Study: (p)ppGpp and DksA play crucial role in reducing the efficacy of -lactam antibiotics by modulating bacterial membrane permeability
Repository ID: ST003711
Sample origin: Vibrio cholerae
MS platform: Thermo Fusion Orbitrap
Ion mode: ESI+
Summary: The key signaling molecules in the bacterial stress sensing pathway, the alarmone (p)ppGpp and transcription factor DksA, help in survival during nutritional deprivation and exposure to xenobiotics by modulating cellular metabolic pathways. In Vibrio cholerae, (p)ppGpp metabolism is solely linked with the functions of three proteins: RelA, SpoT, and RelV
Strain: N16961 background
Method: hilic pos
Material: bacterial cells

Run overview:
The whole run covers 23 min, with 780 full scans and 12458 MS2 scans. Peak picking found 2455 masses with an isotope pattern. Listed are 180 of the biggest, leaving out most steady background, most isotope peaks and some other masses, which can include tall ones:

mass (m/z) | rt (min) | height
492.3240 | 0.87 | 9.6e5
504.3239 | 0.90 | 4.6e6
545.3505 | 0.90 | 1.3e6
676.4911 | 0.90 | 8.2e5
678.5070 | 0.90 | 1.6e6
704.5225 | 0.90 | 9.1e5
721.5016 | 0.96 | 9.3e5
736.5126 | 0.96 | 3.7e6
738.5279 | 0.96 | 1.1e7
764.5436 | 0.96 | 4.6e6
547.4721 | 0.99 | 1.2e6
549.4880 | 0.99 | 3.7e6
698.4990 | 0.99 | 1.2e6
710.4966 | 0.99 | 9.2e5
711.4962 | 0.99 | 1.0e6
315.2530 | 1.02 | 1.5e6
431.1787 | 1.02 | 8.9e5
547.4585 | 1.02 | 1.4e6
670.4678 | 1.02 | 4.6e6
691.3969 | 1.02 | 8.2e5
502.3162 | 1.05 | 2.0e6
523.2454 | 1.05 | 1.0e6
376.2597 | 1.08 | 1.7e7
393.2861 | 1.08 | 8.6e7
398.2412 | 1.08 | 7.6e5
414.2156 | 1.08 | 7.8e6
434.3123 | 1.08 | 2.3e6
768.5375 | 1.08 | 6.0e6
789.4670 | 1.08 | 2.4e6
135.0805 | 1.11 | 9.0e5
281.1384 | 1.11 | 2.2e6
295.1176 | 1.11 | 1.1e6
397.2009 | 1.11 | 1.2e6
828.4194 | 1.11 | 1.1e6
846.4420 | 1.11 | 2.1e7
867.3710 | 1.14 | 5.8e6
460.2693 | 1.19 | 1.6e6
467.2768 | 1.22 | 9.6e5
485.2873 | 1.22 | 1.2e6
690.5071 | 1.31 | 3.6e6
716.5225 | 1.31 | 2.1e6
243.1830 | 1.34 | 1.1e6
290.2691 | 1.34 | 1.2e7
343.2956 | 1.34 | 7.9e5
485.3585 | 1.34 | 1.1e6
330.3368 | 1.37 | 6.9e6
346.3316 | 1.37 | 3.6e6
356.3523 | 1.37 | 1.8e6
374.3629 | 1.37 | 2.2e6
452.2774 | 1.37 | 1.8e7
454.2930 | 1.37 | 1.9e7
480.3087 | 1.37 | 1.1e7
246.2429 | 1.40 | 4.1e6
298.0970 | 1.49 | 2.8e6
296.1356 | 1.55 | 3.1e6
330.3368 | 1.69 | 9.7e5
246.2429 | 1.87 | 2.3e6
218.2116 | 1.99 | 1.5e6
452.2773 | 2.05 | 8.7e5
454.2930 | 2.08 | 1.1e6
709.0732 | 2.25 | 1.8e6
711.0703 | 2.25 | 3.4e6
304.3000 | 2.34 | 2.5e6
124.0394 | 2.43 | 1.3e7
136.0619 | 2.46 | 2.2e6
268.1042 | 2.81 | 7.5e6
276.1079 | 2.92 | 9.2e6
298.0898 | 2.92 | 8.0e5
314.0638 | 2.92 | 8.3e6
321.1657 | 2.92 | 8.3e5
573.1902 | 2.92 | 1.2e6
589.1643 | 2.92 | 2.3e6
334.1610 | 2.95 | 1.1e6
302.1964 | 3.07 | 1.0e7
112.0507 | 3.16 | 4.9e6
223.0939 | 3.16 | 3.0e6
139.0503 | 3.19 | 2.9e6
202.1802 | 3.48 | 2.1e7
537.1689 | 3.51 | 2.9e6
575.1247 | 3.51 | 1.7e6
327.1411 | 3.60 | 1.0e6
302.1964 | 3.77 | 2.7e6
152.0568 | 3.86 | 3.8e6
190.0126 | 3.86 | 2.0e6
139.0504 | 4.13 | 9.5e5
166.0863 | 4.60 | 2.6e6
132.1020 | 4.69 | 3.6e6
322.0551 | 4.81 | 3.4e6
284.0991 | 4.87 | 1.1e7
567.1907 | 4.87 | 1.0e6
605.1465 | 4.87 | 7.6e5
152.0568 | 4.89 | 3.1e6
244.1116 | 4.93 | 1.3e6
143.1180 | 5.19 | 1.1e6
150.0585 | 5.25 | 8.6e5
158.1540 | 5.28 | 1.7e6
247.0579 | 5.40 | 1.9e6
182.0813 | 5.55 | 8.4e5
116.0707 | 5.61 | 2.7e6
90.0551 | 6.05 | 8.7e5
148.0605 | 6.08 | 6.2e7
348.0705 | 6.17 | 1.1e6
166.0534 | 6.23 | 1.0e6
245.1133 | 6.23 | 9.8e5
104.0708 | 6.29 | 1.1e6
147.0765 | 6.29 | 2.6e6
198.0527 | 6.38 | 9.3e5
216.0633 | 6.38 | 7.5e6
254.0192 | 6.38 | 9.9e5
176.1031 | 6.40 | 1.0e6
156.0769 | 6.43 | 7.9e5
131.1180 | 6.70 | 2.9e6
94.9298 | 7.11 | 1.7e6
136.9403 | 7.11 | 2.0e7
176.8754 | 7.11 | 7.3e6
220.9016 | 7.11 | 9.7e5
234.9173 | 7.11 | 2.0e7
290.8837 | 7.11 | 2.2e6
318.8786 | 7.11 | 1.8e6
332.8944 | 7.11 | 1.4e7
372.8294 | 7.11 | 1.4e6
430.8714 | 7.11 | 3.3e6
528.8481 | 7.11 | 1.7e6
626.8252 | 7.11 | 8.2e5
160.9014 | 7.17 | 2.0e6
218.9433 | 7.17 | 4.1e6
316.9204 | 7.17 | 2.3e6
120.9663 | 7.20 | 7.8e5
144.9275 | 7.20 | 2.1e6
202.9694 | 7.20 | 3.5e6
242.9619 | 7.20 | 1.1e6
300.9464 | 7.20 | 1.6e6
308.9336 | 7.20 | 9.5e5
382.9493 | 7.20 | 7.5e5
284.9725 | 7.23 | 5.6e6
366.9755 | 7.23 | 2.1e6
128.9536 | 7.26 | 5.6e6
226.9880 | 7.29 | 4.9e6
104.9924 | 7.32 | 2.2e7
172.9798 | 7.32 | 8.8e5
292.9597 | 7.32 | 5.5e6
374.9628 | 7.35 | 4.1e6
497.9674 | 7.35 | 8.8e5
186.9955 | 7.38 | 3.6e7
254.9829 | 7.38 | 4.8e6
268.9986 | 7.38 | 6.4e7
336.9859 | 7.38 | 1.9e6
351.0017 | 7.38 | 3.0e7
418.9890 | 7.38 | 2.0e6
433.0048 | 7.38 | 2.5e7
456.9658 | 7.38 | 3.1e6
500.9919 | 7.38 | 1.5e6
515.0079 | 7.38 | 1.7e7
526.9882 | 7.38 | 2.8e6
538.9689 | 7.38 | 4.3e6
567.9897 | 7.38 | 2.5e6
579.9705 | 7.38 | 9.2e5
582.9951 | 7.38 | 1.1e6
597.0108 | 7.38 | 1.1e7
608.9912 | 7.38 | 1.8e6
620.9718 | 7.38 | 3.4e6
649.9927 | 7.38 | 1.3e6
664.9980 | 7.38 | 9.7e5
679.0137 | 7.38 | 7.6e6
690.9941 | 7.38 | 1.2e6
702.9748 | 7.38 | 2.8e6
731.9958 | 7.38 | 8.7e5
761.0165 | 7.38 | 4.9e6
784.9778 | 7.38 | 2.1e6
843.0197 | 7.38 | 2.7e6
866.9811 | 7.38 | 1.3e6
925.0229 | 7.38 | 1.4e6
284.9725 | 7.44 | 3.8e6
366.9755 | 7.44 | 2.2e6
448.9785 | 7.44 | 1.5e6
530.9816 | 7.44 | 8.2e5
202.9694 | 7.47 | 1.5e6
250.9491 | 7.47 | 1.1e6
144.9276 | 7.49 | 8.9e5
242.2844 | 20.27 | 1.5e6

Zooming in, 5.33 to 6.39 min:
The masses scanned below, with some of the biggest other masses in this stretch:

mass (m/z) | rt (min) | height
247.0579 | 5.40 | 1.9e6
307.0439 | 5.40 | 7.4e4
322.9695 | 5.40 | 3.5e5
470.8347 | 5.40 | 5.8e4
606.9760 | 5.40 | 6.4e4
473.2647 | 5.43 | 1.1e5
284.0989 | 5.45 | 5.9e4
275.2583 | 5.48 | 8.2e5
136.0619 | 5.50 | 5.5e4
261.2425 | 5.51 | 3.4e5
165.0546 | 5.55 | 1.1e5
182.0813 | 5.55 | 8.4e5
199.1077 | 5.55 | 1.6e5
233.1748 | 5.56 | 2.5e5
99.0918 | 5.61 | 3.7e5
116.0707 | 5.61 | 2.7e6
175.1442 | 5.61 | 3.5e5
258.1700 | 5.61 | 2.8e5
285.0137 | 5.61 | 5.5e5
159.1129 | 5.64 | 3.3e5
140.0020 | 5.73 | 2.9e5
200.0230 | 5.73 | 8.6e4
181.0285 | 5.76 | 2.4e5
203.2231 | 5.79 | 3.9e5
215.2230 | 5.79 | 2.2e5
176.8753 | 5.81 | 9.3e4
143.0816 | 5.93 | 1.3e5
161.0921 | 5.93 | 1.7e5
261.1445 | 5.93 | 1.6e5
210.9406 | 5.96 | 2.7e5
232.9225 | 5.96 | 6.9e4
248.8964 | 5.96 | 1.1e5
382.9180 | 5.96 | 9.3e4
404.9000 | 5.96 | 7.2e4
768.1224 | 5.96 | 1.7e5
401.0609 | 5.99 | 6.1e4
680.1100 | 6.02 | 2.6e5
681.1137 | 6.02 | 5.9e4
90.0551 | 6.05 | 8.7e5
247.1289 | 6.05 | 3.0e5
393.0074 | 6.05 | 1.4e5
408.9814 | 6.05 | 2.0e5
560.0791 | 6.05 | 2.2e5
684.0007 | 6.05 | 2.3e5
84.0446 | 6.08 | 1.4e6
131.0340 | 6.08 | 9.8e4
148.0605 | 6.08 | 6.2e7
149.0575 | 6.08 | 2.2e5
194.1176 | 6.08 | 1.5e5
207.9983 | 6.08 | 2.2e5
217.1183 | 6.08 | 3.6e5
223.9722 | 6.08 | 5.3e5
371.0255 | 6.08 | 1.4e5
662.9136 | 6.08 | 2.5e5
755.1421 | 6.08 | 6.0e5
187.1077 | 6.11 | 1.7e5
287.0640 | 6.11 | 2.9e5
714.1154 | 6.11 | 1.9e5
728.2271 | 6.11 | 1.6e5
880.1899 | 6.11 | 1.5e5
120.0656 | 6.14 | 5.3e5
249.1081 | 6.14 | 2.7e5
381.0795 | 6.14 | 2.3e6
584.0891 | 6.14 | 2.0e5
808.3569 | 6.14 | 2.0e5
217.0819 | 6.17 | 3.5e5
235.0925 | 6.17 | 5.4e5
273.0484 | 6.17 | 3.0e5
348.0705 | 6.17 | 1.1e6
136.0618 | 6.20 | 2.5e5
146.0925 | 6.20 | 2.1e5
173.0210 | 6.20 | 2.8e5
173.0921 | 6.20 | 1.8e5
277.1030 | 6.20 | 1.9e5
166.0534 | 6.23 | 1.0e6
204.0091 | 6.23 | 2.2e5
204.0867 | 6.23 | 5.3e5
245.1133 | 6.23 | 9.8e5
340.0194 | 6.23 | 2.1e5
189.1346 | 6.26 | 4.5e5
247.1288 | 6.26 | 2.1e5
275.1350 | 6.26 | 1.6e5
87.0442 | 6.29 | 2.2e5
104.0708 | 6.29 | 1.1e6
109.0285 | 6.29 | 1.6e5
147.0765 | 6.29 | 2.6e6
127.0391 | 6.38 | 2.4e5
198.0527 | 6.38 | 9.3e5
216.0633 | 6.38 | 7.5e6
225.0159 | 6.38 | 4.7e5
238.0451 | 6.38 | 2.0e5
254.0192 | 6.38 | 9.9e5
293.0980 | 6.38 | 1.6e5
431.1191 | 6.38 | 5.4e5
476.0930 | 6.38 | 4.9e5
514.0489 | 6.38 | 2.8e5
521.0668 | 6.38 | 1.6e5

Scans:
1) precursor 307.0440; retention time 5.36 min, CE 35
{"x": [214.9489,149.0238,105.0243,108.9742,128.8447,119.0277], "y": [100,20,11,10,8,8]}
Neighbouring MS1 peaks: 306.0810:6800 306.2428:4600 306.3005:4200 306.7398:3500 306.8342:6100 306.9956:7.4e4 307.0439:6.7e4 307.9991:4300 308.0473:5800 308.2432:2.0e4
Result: Reads as inorganic or metal-containing ion. This scan alone may not settle the call. The spectrum may be mixed.

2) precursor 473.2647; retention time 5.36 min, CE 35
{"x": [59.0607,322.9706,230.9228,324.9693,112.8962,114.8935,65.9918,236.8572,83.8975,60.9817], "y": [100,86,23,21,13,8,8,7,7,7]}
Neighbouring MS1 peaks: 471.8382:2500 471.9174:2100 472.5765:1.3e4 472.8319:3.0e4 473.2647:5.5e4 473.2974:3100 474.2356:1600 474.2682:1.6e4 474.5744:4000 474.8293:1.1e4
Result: Formula: undetermined. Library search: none.

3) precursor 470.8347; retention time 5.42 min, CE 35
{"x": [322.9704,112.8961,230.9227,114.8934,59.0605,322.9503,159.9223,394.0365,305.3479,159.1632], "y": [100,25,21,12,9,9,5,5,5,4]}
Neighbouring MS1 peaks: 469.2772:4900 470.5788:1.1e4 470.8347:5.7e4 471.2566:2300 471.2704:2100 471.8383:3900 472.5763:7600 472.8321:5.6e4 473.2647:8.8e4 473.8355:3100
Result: Reads as inorganic or metal-containing ion.

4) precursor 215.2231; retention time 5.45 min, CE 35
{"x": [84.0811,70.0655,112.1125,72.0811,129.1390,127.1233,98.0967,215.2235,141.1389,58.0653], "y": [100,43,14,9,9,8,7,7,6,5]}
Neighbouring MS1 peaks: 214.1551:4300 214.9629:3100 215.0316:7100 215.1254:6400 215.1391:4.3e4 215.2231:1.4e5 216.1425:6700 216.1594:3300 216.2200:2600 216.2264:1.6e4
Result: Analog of N1-acetylspermine (CC(=O)NCCCNCCCCNCCCN); mass difference -30.0106, -CH2O. 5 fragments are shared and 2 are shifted. That gives C11H26N4 ([M+H]+). The scaffold is a hypothesis.
Peaks: m/z 58.0653 C3H8N+ loss of C8H19N3; m/z 70.0655 C4H8N+ loss of C7H19N3; m/z 72.0811 C4H10N+ loss of C7H17N3; m/z 84.0811 C5H10N+ loss of C6H17N3; m/z 98.0967 C6H12N+ loss of C5H15N3; m/z 112.1125 C7H14N+ loss of C4H13N3; m/z 129.1390 C7H17N2+ loss of C4H10N2; m/z 141.1389 C8H17N2+ loss of C3H10N2; m/z 215.2235 C11H27N4+ precursor

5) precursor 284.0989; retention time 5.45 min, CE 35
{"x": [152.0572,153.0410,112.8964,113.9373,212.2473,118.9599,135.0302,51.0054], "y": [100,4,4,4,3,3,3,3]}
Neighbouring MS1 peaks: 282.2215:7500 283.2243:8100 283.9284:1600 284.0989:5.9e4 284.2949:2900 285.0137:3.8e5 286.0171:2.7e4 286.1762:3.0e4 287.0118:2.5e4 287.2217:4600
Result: C10H14N5O5+; most likely C10H13N5O5 as [M+H]+. No structure assigned.
Peaks: m/z 152.0572 C5H6N5O+ loss of C5H8O4; m/z 153.0410 C5H5N4O2+ loss of C5H9NO3
Candidates for C10H13N5O5 [M+H]+, with the chance of each: Guanosine, Nc1nc2c(ncn2C2OC(CO)C(O)C2O)c(=O)[nH]1 (43%); something else (57%)

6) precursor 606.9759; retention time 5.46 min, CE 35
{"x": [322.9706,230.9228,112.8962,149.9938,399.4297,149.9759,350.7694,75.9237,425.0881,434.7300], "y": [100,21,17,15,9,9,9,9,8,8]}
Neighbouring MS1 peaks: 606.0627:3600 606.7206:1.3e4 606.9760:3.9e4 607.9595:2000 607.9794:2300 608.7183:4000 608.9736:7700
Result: Reads as inorganic or metal-containing ion.

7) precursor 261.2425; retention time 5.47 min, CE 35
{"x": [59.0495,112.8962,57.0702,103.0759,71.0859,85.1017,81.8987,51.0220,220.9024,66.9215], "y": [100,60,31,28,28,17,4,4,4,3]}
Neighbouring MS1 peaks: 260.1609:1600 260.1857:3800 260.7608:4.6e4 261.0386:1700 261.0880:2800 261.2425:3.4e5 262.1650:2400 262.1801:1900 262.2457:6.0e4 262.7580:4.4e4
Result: C15H33O3+; most likely C15H32O3 as [M+H]+. No structure assigned. Class: Organooxygen compounds.
Peaks: m/z 57.0702 C4H9+; m/z 59.0495 C3H7O+; m/z 71.0859 C5H11+ loss of C10H22O3; m/z 85.1017 C6H13+ loss of C9H20O3; m/z 103.0759 C5H11O2+ loss of C10H22O
Candidates for C15H32O3 [M+H]+, with the chance of each: 1-[2-(2-methoxyethoxy)ethoxy]decane, CCCCCCCCCCOCCOCCOC (45%); something else (55%)

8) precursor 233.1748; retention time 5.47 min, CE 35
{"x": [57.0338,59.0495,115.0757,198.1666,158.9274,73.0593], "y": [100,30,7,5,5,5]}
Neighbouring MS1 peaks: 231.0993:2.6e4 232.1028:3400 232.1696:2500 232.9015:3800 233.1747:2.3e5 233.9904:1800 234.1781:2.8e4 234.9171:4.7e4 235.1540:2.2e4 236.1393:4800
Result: The ion is C12H25O4+.
Peaks: m/z 57.0338 C3H5O+ loss of C9H20O3; m/z 59.0495 C3H7O+ loss of C9H18O3; m/z 115.0757 C6H11O2+ loss of C6H14O2
Candidates, with the chance of each: C=CCOCC(C)OCC(C)OCC(C)O as [M+H]+ (5%); Tetrapropylene glycol, CC(O)COC(C)COC(C)COC(C)CO as [M+H-H2O]+ (5%); something else (90%)

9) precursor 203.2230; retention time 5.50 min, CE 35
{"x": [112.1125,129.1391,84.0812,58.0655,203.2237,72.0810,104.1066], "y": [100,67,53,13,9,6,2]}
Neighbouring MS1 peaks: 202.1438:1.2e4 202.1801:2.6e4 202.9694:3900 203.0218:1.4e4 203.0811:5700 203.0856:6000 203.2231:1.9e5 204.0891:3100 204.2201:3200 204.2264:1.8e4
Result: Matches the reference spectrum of Spermine. Formula C10H26N4, ion [M+H]+, structure NCCCNCCCCNCCCN.
Peaks: m/z 58.0655 C3H8N+ loss of C7H19N3; m/z 72.0810 C4H10N+ loss of C6H17N3; m/z 84.0812 C5H10N+; m/z 129.1391 C7H17N2+ loss of C3H10N2; m/z 203.2237 C10H27N4+ precursor

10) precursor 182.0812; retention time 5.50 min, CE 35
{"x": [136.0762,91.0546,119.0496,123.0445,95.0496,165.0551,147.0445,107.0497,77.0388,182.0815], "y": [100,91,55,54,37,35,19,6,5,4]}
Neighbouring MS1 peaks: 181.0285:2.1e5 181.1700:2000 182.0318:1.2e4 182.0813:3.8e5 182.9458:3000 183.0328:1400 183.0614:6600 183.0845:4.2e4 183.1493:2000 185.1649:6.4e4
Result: Neutral formula C9H11NO3 ([M+H]+); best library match Tyrosine, SMILES Oc1ccc(CC(N)C(=O)O)cc1.
Peaks: m/z 91.0546 C7H7+ benzyl/tropylium; m/z 95.0496 C6H7O+ loss of C3H5NO2; m/z 107.0497 C7H7O+ hydroxybenzyl; m/z 119.0496 C8H7O+ loss of CH5NO2; m/z 123.0445 C7H7O2+ loss of C2H5NO; m/z 136.0762 C8H10NO+ tyrosine immonium; m/z 147.0445 C9H7O2+ loss of H2O + NH3; m/z 165.0551 C9H9O3+ loss of NH3; m/z 182.0815 C9H12NO3+ precursor

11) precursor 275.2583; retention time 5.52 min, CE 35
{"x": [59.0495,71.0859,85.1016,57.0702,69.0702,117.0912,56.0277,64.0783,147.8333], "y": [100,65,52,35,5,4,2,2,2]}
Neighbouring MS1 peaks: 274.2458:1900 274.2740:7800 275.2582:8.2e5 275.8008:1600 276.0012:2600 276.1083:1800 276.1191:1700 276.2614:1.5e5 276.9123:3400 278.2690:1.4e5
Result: C16H35O3+; most likely C16H34O3 as [M+H]+. No structure assigned.
Peaks: m/z 57.0702 C4H9+; m/z 59.0495 C3H7O+; m/z 69.0702 C5H9+; m/z 71.0859 C5H11+; m/z 85.1016 C6H13+ loss of C10H22O3; m/z 117.0912 C6H13O2+ loss of C10H22O
Candidates for C16H34O3 [M+H]+, with the chance of each: 1-(1-decoxypropan-2-yloxy)propan-2-ol, CCCCCCCCCCOCC(C)OCC(C)O (11%); CC(C)CCCC(C)CCOCC(C)OCC(C)O (in silico) (8%); something else (81%)

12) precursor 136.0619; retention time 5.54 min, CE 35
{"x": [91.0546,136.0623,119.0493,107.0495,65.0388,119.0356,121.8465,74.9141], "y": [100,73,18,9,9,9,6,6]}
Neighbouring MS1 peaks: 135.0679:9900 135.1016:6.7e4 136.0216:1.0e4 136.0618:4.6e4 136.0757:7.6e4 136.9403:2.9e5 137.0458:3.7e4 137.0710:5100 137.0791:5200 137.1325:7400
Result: The ion is C5H6N5+. The spectrum may be mixed.

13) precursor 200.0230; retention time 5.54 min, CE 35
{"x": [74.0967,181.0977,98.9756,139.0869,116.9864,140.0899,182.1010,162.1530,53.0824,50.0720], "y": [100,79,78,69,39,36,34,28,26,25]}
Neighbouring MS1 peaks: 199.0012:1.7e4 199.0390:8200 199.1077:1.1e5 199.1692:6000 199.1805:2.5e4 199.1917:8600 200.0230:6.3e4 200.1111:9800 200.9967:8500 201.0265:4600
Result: Reads as inorganic or metal-containing ion. This scan alone may not settle the call.

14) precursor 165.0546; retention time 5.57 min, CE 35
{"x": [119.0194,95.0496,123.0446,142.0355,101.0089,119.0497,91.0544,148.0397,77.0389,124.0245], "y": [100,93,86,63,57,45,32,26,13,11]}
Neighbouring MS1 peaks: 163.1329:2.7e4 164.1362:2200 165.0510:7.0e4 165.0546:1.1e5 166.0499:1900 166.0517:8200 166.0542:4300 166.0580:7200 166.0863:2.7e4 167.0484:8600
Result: Elutes with scan 10, and together they fit one molecule, C9H11NO3, as [M+H]+ there and [M+H-NH3]+ here. That would make the ion C9H9O3+.
Peaks: m/z 77.0389 C6H5+ loss of C3H4O3; m/z 91.0544 C7H7+ loss of C2H2O3; m/z 95.0496 C6H7O+ loss of C3H2O2; m/z 119.0497 C8H7O+ loss of CH2O2; m/z 123.0446 C7H7O2+ loss of C2H2O

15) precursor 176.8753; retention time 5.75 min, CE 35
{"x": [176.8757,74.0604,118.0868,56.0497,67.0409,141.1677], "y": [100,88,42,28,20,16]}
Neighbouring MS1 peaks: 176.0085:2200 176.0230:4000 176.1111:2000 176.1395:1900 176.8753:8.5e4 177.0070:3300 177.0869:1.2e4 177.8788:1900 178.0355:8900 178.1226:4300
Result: Formula: undetermined. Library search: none.

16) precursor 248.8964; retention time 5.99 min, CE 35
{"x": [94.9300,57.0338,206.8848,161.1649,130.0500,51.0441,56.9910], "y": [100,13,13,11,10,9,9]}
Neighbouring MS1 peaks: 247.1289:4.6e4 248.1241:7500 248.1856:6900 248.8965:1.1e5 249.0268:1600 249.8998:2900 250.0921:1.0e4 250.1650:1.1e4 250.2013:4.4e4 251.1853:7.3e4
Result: Formula: undetermined. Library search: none.

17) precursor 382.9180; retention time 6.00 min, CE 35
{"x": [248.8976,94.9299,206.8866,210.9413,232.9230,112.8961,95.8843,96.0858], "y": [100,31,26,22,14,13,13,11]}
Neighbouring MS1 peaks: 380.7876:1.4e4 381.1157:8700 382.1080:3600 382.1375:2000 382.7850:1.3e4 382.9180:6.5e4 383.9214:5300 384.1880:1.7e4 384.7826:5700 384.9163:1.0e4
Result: Reads as inorganic or metal-containing ion.

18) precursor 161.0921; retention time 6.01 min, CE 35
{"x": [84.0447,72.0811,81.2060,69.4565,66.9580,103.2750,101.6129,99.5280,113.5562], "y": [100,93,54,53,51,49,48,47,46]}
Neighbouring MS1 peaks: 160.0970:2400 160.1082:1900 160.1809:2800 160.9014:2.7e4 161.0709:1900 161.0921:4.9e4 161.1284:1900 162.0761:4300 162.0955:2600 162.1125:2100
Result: The ion is C6H13N2O3+. Some main peaks are unassigned, so the spectrum may be mixed.

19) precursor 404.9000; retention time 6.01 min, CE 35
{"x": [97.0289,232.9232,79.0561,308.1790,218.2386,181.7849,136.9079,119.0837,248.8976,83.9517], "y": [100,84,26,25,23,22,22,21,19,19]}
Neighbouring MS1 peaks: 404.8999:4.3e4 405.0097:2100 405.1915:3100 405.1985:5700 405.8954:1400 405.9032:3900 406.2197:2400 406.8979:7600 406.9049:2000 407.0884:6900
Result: Reads as inorganic or metal-containing ion. This scan alone may not settle the call.

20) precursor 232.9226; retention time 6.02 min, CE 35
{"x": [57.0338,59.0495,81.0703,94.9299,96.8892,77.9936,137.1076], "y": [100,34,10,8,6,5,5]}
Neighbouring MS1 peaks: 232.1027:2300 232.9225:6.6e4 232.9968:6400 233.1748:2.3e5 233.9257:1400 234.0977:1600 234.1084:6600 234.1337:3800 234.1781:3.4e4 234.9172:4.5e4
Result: Formula: undetermined. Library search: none. The spectrum may be mixed.

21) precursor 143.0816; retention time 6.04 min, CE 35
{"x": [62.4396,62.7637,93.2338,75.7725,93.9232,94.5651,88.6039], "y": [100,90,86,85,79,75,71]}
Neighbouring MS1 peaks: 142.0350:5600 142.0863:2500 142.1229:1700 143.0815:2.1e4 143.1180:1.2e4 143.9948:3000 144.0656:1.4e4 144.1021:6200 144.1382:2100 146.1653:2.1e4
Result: The ion is C6H11N2O2+. Another ion of the same compound would help confirm this. Some main peaks are unassigned, so the spectrum may be mixed.

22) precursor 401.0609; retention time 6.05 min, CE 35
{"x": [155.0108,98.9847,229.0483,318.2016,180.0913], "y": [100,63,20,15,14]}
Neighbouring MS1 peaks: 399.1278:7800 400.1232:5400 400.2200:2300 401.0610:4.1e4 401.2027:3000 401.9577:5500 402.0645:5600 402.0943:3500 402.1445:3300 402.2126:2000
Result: Likely bis(glycerophospho)glycerol, O=P(O)(OCC(O)CO)OCC(O)COP(=O)(O)OCC(O)CO (C9H22O13P2, [M+H]+).
Peaks: m/z 98.9847 H4O4P+; m/z 155.0108 C3H8O5P+; m/z 229.0483 C6H14O7P+ loss of C3H9O6P
Candidates for C9H22O13P2 [M+H]+, with the chance of each: bis(glycerophospho)glycerol, O=P(O)(OCC(O)CO)OCC(O)COP(=O)(O)OCC(O)CO (71%); something else (29%)

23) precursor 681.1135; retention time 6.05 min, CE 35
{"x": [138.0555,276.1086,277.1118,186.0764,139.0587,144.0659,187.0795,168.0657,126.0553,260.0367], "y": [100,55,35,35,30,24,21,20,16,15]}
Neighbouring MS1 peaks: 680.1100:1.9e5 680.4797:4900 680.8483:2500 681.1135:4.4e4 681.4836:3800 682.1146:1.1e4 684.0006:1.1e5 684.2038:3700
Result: [M+H]+ of C20H31N3O19P2; best candidate, uncertain: UDP-N-acetylmuramic acid, CC(=O)NC1C(OP(=O)(O)OP(=O)(O)OCC2OC(n3ccc(=O)[nH]c3=O)C(O)C2O)OC(CO)C(O)C1OC(C)C(=O)O. The selected precursor is its M+1 isotope peak.

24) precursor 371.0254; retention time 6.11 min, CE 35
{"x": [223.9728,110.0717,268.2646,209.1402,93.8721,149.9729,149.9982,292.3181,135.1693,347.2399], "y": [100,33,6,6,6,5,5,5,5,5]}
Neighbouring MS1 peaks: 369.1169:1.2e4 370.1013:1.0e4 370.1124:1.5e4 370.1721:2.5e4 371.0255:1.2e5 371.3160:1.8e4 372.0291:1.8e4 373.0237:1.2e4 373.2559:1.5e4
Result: Reads as inorganic or metal-containing ion.

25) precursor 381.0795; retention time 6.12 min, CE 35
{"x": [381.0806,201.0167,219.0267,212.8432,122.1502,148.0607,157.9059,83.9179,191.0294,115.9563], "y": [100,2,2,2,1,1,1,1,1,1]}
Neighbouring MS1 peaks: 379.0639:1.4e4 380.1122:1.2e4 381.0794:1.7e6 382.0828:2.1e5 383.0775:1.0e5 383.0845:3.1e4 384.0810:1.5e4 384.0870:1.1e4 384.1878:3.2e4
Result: The ion is C15H18NaO10+. This scan alone may not settle the call.

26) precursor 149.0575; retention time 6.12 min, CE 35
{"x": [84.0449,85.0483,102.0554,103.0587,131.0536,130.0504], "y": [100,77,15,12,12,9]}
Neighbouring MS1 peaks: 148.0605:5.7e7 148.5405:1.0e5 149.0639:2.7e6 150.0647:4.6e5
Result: Formula: undetermined. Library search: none. The spectrum may be mixed.

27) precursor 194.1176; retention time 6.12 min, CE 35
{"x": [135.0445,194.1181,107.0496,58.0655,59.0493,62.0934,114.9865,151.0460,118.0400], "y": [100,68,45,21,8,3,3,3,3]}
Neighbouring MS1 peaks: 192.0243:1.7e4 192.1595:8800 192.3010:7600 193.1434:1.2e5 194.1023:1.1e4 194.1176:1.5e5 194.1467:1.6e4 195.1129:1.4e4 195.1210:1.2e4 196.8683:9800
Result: C11H16NO2+; most likely C11H16NO2 as [M]+. No structure assigned.
Peaks: m/z 58.0655 C3H8N+ loss of C8H8O2; m/z 59.0493 C3H7O+ loss of C8H9NO; m/z 107.0496 C7H7O+ loss of C4H9NO; m/z 135.0445 C8H7O2+ loss of C3H9N; m/z 194.1181 C11H16NO2+ precursor
Candidates for C11H16NO2 [M]+, with the chance of each: (4-carboxyphenyl)methyl-trimethylazanium, C[N+](C)(C)Cc1ccc(C(=O)O)cc1 (56%); (3-carboxyphenyl)methyl-trimethylazanium, C[N+](C)(C)Cc1cccc(C(=O)O)c1 (6%); something else (38%)

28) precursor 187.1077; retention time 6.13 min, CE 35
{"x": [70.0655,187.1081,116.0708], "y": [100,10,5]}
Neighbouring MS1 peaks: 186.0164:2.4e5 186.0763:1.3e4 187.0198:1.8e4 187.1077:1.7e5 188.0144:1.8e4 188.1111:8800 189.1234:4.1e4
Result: C8H15N2O3+; most likely C8H14N2O3 as [M+H]+. No structure assigned. Class: Carboxylic acids and derivatives.
Peaks: m/z 70.0655 C4H8N+ loss of C4H7NO3; m/z 116.0708 C5H10NO2+ loss of C3H5NO; m/z 187.1081 C8H15N2O3+ precursor
Candidates for C8H14N2O3 [M+H]+, with the chance of each: Alanyl-proline, CC(N)C(=O)N1CCCC1C(=O)O (35%); something else (65%)

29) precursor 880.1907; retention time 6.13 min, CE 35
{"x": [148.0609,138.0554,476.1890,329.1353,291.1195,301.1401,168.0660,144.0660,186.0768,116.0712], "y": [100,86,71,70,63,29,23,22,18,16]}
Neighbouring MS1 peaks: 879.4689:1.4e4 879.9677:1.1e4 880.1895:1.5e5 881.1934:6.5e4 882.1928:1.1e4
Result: Tentatively UDP-N-acetylmuramoyl-alanyl-glutamate, CC(=O)NC1C(OP(=O)(O)OP(=O)(O)OCC2OC(n3ccc(=O)[nH]c3=O)C(O)C2O)OC(CO)C(O)C1OC(C)C(=O)NC(C)C(=O)NC(CCC(=O)O)C(=O)O or a related isomer (C28H43N5O23P2, [M+H]+).
Peaks: m/z 116.0712 C5H10NO2+; m/z 144.0660 C6H10NO3+; m/z 148.0609 C5H10NO4+; m/z 301.1401 C13H21N2O6+

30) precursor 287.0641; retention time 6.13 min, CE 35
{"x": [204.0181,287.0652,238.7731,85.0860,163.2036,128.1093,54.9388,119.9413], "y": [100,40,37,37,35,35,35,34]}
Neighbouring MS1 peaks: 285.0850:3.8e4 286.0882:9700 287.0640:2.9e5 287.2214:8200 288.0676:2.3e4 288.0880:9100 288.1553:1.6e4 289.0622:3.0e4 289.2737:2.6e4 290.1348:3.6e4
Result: The ion is C9H16KN2O6+. Another ion of the same compound would help confirm this.

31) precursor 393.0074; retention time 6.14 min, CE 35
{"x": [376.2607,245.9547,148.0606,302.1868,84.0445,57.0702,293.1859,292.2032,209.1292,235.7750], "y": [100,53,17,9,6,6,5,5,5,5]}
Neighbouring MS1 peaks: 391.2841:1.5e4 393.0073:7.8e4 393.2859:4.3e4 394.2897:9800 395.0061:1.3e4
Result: Formula: undetermined. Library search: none.

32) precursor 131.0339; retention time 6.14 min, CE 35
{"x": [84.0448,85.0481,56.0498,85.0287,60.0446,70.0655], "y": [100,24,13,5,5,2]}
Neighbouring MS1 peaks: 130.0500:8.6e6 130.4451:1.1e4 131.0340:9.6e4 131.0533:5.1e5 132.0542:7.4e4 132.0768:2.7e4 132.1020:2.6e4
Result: C5H7O4+; most likely C5H6O4 as [M+H]+. No structure assigned. Some main peaks are unassigned, so the spectrum may be mixed. The spectrum may be mixed.

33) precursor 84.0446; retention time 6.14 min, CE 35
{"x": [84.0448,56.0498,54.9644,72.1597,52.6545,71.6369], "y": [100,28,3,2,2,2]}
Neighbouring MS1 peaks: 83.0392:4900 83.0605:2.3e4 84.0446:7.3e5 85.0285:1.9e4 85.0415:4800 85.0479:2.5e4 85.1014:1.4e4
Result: The ion is C4H6NO+. May be an in-source fragment.
Peaks: m/z 56.0498 C3H6N+ loss of CO; m/z 84.0448 C4H6NO+ precursor

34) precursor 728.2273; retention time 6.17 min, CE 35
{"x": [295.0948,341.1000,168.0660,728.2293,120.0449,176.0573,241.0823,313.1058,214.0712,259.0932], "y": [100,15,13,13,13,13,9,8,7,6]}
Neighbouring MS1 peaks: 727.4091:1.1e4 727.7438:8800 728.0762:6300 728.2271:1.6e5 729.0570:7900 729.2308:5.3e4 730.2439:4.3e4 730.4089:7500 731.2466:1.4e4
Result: C30H34N9O13+; most likely C30H33N9O13 as [M+H]+. No structure assigned. Class: Carboxylic acids and derivatives.
Peaks: m/z 120.0449 C7H6NO+; m/z 168.0660 C8H10NO3+; m/z 176.0573 C7H6N5O+; m/z 214.0712 C9H12NO5+; m/z 241.0823 C10H13N2O5+; m/z 259.0932 C10H15N2O6+; m/z 295.0948 C14H11N6O2+; m/z 313.1058 C14H13N6O3+; m/z 728.2293 C30H34N9O13+ precursor
Candidates for C30H33N9O13 [M+H]+, with the chance of each: Nc1nc2ncc(CN(C=O)c3ccc(C(=O)NC(CCC(=O)NC(CCC(=O)NC(CCC(=O)O)C(=O)O)C(=O)O)C(=O)O)cc3)nc2c(=O)[nH]1 (15%); something else (85%)

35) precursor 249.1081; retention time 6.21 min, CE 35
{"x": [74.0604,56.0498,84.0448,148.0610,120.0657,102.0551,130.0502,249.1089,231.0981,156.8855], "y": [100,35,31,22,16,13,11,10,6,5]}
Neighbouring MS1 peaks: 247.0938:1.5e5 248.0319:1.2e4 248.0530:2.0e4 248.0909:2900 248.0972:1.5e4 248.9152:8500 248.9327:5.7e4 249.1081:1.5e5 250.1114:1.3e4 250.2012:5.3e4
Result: [M+H]+ of C9H16N2O6; probably Thr-Glu, CC(O)C(N)C(=O)NC(CCC(=O)O)C(=O)O or a near isomer.
Peaks: m/z 56.0498 C3H6N+ loss of C6H11NO6; m/z 74.0604 C3H8NO+ loss of C6H9NO5; m/z 84.0448 C4H6NO+ loss of C5H11NO5; m/z 102.0551 C4H8NO2+ loss of C5H9NO4; m/z 120.0657 C4H10NO3+ loss of C5H7NO3; m/z 130.0502 C5H8NO3+ loss of C4H9NO3; m/z 148.0610 C5H10NO4+ loss of C4H7NO2; m/z 231.0981 C9H15N2O5+ loss of H2O; m/z 249.1089 C9H17N2O6+ precursor

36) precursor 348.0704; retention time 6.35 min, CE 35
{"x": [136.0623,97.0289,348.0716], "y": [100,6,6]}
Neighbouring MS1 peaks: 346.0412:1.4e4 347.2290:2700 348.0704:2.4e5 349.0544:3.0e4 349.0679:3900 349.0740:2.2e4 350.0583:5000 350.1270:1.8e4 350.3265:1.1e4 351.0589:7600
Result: [M+H]+ of C10H14N5O7P; probably adenosine 5'-monophosphate, Nc1ncnc2c1ncn2C1OC(COP(=O)(O)O)C(O)C1O or a near isomer.
Peaks: m/z 97.0289 C5H5O2+; m/z 136.0623 C5H6N5+; m/z 348.0716 C10H15N5O7P+ precursor
Candidates for C10H14N5O7P [M+H]+, with the chance of each: adenosine 5'-monophosphate, Nc1ncnc2c1ncn2C1OC(COP(=O)(O)O)C(O)C1O (48%); 2'-Adenylic acid, Nc1ncnc2c1ncn2C1OC(CO)C(O)C1OP(=O)(O)O (11%); 3'-AMP, Nc1ncnc2c1ncn2C1OC(CO)C(OP(=O)(O)O)C1O (4%); something else (37%)

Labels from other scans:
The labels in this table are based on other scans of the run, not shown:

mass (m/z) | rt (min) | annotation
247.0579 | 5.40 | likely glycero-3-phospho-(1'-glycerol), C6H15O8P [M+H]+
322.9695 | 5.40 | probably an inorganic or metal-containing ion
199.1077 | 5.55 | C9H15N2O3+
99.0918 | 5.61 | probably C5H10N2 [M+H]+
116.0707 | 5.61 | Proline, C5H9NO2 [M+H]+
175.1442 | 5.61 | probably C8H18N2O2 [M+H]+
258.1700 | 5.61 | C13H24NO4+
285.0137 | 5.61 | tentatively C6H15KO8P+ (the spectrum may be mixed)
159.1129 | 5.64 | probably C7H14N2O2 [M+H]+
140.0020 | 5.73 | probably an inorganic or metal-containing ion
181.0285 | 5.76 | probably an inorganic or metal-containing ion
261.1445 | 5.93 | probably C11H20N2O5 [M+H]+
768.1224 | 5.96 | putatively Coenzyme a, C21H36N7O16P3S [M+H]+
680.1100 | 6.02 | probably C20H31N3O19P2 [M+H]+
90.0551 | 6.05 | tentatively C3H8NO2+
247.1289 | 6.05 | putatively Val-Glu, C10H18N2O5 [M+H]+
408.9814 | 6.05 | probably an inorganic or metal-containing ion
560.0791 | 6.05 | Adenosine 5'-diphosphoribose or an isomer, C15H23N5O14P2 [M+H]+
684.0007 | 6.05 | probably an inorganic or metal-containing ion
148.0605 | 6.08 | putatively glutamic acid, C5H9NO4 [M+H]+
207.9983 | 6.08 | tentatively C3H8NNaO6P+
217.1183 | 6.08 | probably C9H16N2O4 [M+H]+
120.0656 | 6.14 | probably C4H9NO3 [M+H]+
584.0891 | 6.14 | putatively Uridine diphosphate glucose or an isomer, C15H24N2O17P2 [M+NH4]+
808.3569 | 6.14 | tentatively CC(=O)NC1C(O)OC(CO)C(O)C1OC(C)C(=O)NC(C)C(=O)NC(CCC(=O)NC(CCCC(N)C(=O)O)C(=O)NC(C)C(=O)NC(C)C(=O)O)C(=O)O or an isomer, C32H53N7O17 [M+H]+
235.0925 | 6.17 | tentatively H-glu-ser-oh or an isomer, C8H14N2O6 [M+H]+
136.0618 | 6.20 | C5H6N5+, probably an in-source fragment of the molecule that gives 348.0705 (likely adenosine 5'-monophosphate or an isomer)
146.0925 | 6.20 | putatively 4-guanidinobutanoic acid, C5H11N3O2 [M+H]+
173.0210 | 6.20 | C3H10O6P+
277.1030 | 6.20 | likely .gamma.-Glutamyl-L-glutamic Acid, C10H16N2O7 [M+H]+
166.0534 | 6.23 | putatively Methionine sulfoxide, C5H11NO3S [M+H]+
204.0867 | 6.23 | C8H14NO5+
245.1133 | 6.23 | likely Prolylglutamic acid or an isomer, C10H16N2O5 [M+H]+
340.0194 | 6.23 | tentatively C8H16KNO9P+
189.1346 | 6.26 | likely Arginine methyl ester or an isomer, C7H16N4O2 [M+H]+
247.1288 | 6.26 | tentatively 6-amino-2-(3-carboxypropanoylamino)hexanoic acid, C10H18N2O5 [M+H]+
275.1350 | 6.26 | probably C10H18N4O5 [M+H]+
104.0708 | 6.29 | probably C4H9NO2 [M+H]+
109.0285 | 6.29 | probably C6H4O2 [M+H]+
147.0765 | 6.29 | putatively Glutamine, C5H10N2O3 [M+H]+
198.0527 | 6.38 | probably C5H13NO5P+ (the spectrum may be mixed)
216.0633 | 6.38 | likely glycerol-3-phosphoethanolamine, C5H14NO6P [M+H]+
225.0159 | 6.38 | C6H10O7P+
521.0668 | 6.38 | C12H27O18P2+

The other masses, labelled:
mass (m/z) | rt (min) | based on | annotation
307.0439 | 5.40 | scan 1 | probably an inorganic or metal-containing ion
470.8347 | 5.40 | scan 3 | probably an inorganic or metal-containing ion
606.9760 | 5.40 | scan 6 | probably an inorganic or metal-containing ion
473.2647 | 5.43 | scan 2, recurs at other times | not assigned (perhaps background, or a peak's tail)
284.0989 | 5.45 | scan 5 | probably C10H13N5O5 [M+H]+
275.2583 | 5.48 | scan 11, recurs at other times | probably C16H34O3 [M+H]+ (perhaps background, or a peak's tail)
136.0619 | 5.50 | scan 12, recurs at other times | probably C5H6N5+ (the spectrum may be mixed) (perhaps background, or a peak's tail)
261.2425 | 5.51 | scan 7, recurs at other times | probably C15H32O3 [M+H]+ (perhaps background, or a peak's tail)
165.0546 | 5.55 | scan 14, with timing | probably [M+H-NH3]+ of the molecule that gives 182.0813 (putatively Tyrosine)
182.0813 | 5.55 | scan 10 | putatively Tyrosine, C9H11NO3 [M+H]+
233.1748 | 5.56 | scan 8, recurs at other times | C12H25O4+ (perhaps background, or a peak's tail)
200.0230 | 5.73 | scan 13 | probably an inorganic or metal-containing ion
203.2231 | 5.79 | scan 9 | putatively Spermine, C10H26N4 [M+H]+
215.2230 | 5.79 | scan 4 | probably C11H26N4 [M+H]+
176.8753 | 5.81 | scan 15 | not assigned
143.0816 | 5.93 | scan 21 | probably C6H11N2O2+ (the spectrum may be mixed)
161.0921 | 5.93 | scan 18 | probably C6H13N2O3+ (the spectrum may be mixed)
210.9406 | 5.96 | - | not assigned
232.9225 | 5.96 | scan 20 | not assigned
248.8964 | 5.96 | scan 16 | not assigned
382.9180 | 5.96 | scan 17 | probably an inorganic or metal-containing ion
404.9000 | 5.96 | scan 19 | probably an inorganic or metal-containing ion
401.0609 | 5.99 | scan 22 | likely bis(glycerophospho)glycerol, C9H22O13P2 [M+H]+
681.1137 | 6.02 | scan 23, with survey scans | probably an isotope peak of 680.1100
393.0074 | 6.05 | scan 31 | not assigned
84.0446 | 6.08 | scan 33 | probably C4H6NO+
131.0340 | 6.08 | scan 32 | probably C5H6O4 [M+H]+ (the spectrum may be mixed)
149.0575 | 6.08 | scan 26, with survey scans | probably an isotope peak of 148.0605
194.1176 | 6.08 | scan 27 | probably C11H16NO2 [M]+
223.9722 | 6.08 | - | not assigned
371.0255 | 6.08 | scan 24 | probably an inorganic or metal-containing ion
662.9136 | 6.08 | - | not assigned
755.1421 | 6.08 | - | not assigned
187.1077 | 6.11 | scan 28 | probably C8H14N2O3 [M+H]+
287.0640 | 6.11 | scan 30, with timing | probably [M+K]+ of the molecule that gives 249.1081 (likely Thr-Glu or an isomer)
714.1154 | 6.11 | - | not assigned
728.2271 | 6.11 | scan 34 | probably C30H33N9O13 [M+H]+
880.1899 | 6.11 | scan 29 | tentatively UDP-N-acetylmuramoyl-alanyl-glutamate or an isomer, C28H43N5O23P2 [M+H]+
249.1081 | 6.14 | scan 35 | likely Thr-Glu or an isomer, C9H16N2O6 [M+H]+
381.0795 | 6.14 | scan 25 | probably C15H18NaO10+
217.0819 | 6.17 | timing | probably [M+H-H2O]+ of the molecule that gives 235.0925 (tentatively H-glu-ser-oh or an isomer)
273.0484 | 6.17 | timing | probably [M+K]+ of the molecule that gives 235.0925 (tentatively H-glu-ser-oh or an isomer)
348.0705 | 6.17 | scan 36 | likely adenosine 5'-monophosphate or an isomer, C10H14N5O7P [M+H]+
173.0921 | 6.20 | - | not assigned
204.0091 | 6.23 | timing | probably [M+K]+ of the molecule that gives 166.0534 (putatively Methionine sulfoxide)
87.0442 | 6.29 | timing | probably [M+H-NH3]+ of the molecule that gives 104.0708 (C4H9NO2)
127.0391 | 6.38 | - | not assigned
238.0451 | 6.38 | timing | probably [M+Na]+ of the molecule that gives 216.0633 (likely glycerol-3-phosphoethanolamine)
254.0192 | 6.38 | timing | probably [M+K]+ of the molecule that gives 216.0633 (likely glycerol-3-phosphoethanolamine)
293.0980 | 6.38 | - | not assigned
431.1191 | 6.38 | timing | probably [2M+H]+ of the molecule that gives 216.0633 (likely glycerol-3-phosphoethanolamine)
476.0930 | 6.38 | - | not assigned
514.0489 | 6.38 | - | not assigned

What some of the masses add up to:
- At 5.55 min, 2 masses probably come from one molecule, putatively Tyrosine (C9H11NO3): 182.0813 [M+H]+ and 165.0546 [M+H-NH3]+.
- At 6.14 min, 2 masses probably come from one molecule, likely Thr-Glu or an isomer (C9H16N2O6): 249.1081 [M+H]+ and 287.0640 [M+K]+.
- At 6.17 min, 2 masses probably come from one molecule, likely adenosine 5'-monophosphate or an isomer (C10H14N5O7P): 348.0705 [M+H]+ and 136.0618 fragment.
- At 6.17 min, 3 masses probably come from one molecule, tentatively H-glu-ser-oh or an isomer (C8H14N2O6): 235.0925 [M+H]+, 273.0484 [M+K]+ and 217.0819 [M+H-H2O]+.
- At 6.23 min, 2 masses probably come from one molecule, putatively Methionine sulfoxide (C5H11NO3S): 166.0534 [M+H]+ and 204.0091 [M+K]+.
- At 6.29 min, 2 masses probably come from one molecule, C4H9NO2: 104.0708 [M+H]+ and 87.0442 [M+H-NH3]+.
- At 6.38 min, 4 masses probably come from one molecule, likely glycerol-3-phosphoethanolamine (C5H14NO6P): 216.0633 [M+H]+, 238.0451 [M+Na]+, 254.0192 [M+K]+ and 431.1191 [2M+H]+.